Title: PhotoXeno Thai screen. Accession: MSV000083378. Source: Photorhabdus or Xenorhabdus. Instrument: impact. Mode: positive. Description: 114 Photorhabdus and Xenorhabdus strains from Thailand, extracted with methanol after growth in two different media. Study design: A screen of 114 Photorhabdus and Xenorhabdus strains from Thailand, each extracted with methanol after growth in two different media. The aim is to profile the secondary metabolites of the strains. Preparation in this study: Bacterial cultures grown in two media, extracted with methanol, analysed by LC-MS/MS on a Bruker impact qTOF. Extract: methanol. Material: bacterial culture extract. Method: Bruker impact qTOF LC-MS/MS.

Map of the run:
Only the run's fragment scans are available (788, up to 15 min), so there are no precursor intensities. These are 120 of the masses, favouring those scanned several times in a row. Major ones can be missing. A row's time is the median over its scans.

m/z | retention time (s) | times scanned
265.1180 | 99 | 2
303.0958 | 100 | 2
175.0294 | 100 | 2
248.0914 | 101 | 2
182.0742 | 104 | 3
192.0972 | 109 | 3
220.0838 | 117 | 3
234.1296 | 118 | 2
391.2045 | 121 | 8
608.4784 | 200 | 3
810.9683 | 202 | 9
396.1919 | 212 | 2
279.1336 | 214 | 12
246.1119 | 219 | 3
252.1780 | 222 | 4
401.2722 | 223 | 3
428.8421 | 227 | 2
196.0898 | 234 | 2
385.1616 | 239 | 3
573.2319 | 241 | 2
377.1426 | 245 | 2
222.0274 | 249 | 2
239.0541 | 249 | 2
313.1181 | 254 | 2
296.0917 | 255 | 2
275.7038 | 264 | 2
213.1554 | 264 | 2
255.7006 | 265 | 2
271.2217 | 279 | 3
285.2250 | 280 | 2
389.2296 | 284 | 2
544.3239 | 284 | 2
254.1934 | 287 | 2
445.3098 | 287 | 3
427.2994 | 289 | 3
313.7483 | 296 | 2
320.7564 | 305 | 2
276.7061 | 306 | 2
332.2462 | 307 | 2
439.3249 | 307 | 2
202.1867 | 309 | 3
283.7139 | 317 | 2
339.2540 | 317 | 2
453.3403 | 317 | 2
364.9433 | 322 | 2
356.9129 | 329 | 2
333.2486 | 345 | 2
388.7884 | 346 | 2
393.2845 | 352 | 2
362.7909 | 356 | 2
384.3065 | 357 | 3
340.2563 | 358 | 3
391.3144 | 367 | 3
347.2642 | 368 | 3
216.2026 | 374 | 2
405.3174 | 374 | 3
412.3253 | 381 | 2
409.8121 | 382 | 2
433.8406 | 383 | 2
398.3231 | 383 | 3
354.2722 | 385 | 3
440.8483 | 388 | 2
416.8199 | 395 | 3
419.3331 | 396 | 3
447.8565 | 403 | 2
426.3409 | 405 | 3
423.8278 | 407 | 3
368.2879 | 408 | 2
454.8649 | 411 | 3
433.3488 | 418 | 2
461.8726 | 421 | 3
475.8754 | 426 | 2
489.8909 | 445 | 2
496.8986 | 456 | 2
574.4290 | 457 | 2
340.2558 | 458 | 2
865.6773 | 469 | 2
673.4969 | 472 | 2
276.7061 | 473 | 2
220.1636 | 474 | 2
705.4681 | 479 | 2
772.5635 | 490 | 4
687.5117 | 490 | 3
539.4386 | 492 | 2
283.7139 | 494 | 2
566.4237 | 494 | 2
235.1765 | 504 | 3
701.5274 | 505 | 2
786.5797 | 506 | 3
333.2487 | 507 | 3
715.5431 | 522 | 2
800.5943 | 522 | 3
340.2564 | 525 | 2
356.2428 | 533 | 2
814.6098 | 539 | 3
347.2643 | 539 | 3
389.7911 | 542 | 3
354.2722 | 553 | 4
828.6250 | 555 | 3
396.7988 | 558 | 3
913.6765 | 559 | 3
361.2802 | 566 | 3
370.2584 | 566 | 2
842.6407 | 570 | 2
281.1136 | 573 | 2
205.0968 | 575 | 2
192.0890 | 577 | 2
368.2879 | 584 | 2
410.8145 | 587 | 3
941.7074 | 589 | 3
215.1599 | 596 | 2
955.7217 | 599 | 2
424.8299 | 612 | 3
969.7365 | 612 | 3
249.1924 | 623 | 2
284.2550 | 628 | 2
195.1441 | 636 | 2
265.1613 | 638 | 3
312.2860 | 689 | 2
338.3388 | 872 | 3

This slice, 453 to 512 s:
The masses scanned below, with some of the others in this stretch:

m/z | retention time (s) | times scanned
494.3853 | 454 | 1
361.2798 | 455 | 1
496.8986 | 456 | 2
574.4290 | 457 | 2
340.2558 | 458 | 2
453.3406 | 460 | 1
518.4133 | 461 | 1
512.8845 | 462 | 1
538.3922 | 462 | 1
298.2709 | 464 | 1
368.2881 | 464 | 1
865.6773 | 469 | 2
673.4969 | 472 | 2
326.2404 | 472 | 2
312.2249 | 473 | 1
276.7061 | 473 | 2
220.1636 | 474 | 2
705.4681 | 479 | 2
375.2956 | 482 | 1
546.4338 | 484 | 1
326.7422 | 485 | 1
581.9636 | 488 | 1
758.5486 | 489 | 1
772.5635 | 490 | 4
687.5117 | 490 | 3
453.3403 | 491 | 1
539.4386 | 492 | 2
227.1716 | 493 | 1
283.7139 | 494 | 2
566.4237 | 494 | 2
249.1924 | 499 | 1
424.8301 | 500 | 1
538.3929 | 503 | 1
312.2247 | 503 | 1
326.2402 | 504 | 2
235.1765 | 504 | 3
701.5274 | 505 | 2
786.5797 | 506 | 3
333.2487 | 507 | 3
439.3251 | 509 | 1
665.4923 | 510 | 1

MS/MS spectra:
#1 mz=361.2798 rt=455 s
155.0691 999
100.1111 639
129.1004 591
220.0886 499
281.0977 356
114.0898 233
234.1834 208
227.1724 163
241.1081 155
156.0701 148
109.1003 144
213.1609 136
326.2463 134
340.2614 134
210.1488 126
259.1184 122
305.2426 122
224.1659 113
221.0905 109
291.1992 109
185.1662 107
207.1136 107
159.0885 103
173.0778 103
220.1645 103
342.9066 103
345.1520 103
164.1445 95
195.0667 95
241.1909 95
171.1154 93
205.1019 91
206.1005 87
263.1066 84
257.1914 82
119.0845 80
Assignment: Fragments with one fitting formula: 100.1111 C6H14N+.

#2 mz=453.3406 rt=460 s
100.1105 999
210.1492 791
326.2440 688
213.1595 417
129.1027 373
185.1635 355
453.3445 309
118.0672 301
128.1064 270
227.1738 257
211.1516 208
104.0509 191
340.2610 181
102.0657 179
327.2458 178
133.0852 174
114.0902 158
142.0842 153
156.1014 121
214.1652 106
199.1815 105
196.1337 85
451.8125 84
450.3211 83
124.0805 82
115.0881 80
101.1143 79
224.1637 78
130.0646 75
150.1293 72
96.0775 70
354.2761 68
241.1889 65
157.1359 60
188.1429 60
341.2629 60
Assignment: Ion formula probably C24H45N4O4+. Confidence 0.55.
Peak assignments:
- 453.3445 C24H45N4O4+ (precursor)
- 241.1889 C13H25N2O2+
- 227.1738 C12H23N2O2+
- 224.1637 C13H22NO2+
- 210.1492 C12H20NO2+
- 199.1815 C11H23N2O+
- 196.1337 C11H18NO2+
- 188.1429 C13H18N+
- 185.1635 C10H21N2O+
- 130.0646 C9H8N+
- 129.1027 C6H13N2O+
- 128.1064 C7H14NO+
- 114.0902 C6H12NO+
- 102.0657 C3H8N3O+
- 100.1105 C6H14N+

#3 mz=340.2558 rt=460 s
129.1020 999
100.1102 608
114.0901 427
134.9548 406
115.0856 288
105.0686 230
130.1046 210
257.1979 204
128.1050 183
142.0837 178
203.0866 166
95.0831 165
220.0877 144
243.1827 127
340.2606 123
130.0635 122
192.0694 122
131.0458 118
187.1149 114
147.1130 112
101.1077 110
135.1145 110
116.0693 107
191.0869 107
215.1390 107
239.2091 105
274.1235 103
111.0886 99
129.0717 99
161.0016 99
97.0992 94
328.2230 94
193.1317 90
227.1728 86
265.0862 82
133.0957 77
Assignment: Fragments with one fitting formula: 116.0693 C5H10NO2+, 115.0856 C5H11N2O+, 101.1077 C5H13N2+, 100.1102 C6H14N+, 97.0992 C7H13+. Formula candidates: C18H34N3O3+ 0.24.

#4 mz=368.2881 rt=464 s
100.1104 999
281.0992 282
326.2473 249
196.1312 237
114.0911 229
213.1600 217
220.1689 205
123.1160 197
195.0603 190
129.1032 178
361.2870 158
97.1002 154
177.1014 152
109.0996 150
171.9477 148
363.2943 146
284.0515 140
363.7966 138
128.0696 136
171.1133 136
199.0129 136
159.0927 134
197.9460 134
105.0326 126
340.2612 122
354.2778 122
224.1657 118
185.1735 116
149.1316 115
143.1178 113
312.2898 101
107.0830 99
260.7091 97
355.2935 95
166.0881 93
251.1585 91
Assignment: Fragments with one fitting formula: 129.1032 C6H13N2O+, 100.1104 C6H14N+, 97.1002 C7H13+. Formula candidates: C20H38N3O3+ 0.18.

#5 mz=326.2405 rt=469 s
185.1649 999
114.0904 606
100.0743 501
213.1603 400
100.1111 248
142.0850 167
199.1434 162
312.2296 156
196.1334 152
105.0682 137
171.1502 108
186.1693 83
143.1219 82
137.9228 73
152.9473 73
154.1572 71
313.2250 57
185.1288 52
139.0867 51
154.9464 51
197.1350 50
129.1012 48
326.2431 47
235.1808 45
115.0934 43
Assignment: Fragments with one fitting formula: 171.1502 C9H19N2O+, 154.1572 C10H20N+, 100.1111 C6H14N+. Formula candidates: C17H32N3O3+ 0.31.

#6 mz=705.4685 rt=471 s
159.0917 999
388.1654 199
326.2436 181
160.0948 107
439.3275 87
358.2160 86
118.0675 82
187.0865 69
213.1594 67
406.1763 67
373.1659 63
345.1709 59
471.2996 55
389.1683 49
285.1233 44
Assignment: Ion C37H65N6O5S+, likely [M+H]+ of C37H64N6O5S; structure open. A better scan would help confirm this. Confidence 0.72.
Peak assignments:
- 406.1763 C20H28N3O4S+
- 187.0865 C11H11N2O+
- 159.0917 C10H11N2+
- 118.0675 C5H12NS+

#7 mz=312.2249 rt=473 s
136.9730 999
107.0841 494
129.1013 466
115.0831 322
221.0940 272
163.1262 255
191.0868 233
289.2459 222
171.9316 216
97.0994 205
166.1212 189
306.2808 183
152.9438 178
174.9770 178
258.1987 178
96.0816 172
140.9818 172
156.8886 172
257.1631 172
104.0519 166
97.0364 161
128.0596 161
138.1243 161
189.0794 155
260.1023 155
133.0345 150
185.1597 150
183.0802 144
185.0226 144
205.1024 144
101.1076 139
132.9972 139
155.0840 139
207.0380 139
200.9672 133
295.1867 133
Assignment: Fragments with one fitting formula: 101.1076 C5H13N2+, 97.0994 C7H13+, 96.0816 C6H10N+.

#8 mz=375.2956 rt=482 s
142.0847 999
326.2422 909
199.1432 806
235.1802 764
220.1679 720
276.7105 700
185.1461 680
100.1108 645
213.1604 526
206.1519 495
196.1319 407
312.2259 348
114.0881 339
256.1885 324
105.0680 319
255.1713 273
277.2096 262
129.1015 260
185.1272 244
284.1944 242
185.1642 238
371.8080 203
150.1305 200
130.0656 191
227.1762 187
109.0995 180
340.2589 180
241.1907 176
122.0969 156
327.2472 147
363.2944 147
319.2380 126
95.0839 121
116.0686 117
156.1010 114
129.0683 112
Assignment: Neutral losses: H2O + NH3 to 340.2589. Fragments with one fitting formula: 122.0969 C8H12N+, 116.0686 C5H10NO2+, 100.1108 C6H14N+. Formula candidates: C23H39N2O2+ 0.10.

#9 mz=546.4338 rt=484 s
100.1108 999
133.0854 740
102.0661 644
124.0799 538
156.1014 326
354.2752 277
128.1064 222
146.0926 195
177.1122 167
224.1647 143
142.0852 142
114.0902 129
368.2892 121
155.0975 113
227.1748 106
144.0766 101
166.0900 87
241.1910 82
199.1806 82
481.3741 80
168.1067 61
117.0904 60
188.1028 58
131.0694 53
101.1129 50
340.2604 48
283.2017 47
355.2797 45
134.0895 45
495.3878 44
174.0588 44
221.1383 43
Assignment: Ion formula probably C30H60NO7+. This spectrum alone may not be enough to confirm it. Confidence 0.52.
Peak assignments:
- 283.2017 C20H27O+
- 241.1910 C18H25+
- 224.1647 C13H22NO2+
- 131.0694 C6H11O3+
- 117.0904 C6H13O2+

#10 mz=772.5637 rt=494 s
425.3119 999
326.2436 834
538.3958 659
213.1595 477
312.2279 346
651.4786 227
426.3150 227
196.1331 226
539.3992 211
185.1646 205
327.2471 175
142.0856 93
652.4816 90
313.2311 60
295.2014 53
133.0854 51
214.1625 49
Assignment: [M+H]+ of C42H73N7O6; a weak lead is CNC(C(=O)NC(C(=O)N(C)C(C(=O)NC(C(=O)N(C)C(C(=O)N(C)C(C(=O)NCCc1ccccc1)C(C)C)C(C)C)C(C)C)C(C)C)C(C)C)C(C)C or something close to it. Confidence 0.51. Likely class: Carboxylic acids and derivatives.
Structure candidates for C42H73N7O6 [M+H]+, most likely first:
- CNC(C(=O)NC(C(=O)N(C)C(C(=O)NC(C(=O)N(C)C(C(=O)N(C)C(C(=O)NCCc1ccccc1)C(C)C)C(C)C)C(C)C)C(C)C)C(C)C)C(C)C: 15%
- CC(C)C(N)C(=O)N(C)C(C(=O)NC(C(=O)N(C)C(C(=O)N(C)C(C(=O)N(C)C(C(=O)NCCc1ccccc1)C(C)C)C(C)C)C(C)C)C(C)C)C(C)C (in silico): 5%
- something else: 80%
Peak assignments:
- 196.1331 C11H18NO2+
- 185.1646 C10H21N2O+

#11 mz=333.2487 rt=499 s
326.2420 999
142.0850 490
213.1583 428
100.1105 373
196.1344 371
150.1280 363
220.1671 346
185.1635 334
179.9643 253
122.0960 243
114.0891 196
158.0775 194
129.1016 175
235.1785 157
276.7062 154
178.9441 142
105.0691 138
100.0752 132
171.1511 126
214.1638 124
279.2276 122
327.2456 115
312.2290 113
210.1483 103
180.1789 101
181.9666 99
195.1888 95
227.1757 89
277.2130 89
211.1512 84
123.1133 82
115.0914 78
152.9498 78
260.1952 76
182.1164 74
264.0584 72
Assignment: Fragments with one fitting formula: 150.1280 C10H16N+, 100.1105 C6H14N+.

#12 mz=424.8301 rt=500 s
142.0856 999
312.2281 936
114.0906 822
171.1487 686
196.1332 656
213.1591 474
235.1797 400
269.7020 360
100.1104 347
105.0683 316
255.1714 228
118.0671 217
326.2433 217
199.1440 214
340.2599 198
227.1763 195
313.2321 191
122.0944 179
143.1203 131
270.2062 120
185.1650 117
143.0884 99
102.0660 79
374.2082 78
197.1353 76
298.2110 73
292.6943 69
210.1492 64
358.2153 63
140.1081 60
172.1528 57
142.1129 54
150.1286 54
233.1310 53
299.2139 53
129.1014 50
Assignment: Fragments with one fitting formula: 150.1286 C10H16N+, 140.1081 C8H14NO+, 100.1104 C6H14N+.

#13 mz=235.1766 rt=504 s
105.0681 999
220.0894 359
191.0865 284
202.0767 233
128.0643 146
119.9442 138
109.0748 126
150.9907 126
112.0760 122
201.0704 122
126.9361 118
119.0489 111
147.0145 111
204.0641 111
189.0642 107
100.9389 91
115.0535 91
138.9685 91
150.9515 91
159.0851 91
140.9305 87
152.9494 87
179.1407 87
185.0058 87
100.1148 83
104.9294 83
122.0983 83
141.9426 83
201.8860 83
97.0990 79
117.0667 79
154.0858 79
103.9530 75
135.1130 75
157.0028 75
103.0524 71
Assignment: Fragments with one fitting formula: 97.0990 C7H13+.

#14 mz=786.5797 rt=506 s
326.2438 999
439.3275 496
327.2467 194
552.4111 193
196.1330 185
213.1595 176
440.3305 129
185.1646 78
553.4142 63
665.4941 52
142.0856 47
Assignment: [M+H]+ of C43H75N7O6; a weak lead is CNC(C(=O)NC(C(=O)N(C)C(C(=O)N(C)C(C(=O)N(C)C(C(=O)N(C)C(C(=O)NCCc1ccccc1)C(C)C)C(C)C)C(C)C)C(C)C)C(C)C)C(C)C or something close to it. Confidence 0.51. Likely class: Carboxylic acids and derivatives.
Structure candidates for C43H75N7O6 [M+H]+, most likely first:
- CNC(C(=O)NC(C(=O)N(C)C(C(=O)N(C)C(C(=O)N(C)C(C(=O)N(C)C(C(=O)NCCc1ccccc1)C(C)C)C(C)C)C(C)C)C(C)C)C(C)C)C(C)C: 33%
- CC(C)C(N)C(=O)N(C)C(C(=O)N(C)C(C(=O)N(C)C(C(=O)N(C)C(C(=O)N(C)C(C(=O)NCCc1ccccc1)C(C)C)C(C)C)C(C)C)C(C)C)C(C)C (in silico): 4%
- something else: 63%
Peak assignments:
- 196.1330 C11H18NO2+
- 185.1646 C10H21N2O+

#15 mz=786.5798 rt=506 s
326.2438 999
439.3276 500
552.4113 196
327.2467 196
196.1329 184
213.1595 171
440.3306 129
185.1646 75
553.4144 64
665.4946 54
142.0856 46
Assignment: [M+H]+ of C43H75N7O6; a weak lead is CNC(C(=O)NC(C(=O)N(C)C(C(=O)N(C)C(C(=O)N(C)C(C(=O)N(C)C(C(=O)NCCc1ccccc1)C(C)C)C(C)C)C(C)C)C(C)C)C(C)C)C(C)C or something close to it. Confidence 0.51.
Structure candidates for C43H75N7O6 [M+H]+, most likely first:
- CNC(C(=O)NC(C(=O)N(C)C(C(=O)N(C)C(C(=O)N(C)C(C(=O)N(C)C(C(=O)NCCc1ccccc1)C(C)C)C(C)C)C(C)C)C(C)C)C(C)C)C(C)C: 33%
- CC(C)C(N)C(=O)N(C)C(C(=O)N(C)C(C(=O)N(C)C(C(=O)N(C)C(C(=O)N(C)C(C(=O)NCCc1ccccc1)C(C)C)C(C)C)C(C)C)C(C)C)C(C)C (in silico): 4%
- something else: 63%
Peak assignments:
- 196.1329 C11H18NO2+
- 185.1646 C10H21N2O+

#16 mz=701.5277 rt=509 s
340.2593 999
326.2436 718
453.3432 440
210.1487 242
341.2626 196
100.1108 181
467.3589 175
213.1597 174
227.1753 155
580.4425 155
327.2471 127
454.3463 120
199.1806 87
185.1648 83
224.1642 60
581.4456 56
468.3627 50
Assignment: [M+H]+ of C39H68N6O5; probably Rhabdopeptide 700.5, CNC(C(=O)N(C)C(CC(C)C)C(=O)N(C)C(C(=O)N(C)C(C(=O)N(C)C(C(=O)NCCc1ccccc1)C(C)C)C(C)C)C(C)C)C(C)C or a near isomer. Confidence 0.72. Likely class: Carboxylic acids and derivatives.
Peak assignments:
- 227.1753 C12H23N2O2+
- 224.1642 C13H22NO2+
- 210.1487 C12H20NO2+
- 199.1806 C11H23N2O+
- 185.1648 C10H21N2O+
- 100.1108 C6H14N+

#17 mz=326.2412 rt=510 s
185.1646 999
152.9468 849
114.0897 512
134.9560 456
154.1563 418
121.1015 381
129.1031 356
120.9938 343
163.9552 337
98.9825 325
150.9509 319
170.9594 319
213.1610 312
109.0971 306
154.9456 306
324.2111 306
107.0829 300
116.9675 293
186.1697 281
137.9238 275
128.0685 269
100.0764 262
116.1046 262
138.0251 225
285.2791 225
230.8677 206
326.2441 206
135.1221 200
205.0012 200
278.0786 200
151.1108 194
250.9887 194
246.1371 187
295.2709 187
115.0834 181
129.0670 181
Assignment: Fragments with one fitting formula: 154.1563 C10H20N+, 129.1031 C6H13N2O+, 121.1015 C9H13+.

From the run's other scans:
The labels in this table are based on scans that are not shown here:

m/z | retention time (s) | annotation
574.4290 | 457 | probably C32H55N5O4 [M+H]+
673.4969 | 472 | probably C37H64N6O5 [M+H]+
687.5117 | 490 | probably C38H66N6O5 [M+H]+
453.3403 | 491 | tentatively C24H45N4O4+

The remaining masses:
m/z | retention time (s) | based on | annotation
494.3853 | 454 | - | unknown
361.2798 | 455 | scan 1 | unknown
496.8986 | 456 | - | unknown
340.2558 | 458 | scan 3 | unknown
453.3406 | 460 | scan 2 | tentatively C24H45N4O4+
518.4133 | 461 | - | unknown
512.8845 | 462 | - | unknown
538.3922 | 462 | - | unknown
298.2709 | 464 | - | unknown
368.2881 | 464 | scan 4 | unknown
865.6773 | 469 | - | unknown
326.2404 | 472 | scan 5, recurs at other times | unknown (perhaps background, or a peak's tail)
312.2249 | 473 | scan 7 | unknown
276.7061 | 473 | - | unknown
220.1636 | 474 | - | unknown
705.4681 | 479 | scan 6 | probably C37H64N6O5S [M+H]+
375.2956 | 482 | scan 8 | unknown
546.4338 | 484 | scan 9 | tentatively C30H60NO7+
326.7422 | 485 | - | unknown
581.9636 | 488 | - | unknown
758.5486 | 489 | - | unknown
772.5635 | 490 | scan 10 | tentatively CNC(C(=O)NC(C(=O)N(C)C(C(=O)NC(C(=O)N(C)C(C(=O)N(C)C(C(=O)NCCc1ccccc1)C(C)C)C(C)C)C(C)C)C(C)C)C(C)C)C(C)C or an isomer, C42H73N7O6 [M+H]+
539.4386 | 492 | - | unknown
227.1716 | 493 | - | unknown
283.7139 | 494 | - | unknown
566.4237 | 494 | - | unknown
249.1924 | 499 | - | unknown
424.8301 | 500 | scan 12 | unknown
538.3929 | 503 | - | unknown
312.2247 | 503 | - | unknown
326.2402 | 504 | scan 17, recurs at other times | unknown (perhaps background, or a peak's tail)
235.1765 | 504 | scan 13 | unknown
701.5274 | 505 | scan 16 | likely Rhabdopeptide 700.5 or an isomer, C39H68N6O5 [M+H]+
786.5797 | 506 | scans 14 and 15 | tentatively CNC(C(=O)NC(C(=O)N(C)C(C(=O)N(C)C(C(=O)N(C)C(C(=O)N(C)C(C(=O)NCCc1ccccc1)C(C)C)C(C)C)C(C)C)C(C)C)C(C)C)C(C)C or an isomer, C43H75N7O6 [M+H]+
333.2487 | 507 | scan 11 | unknown
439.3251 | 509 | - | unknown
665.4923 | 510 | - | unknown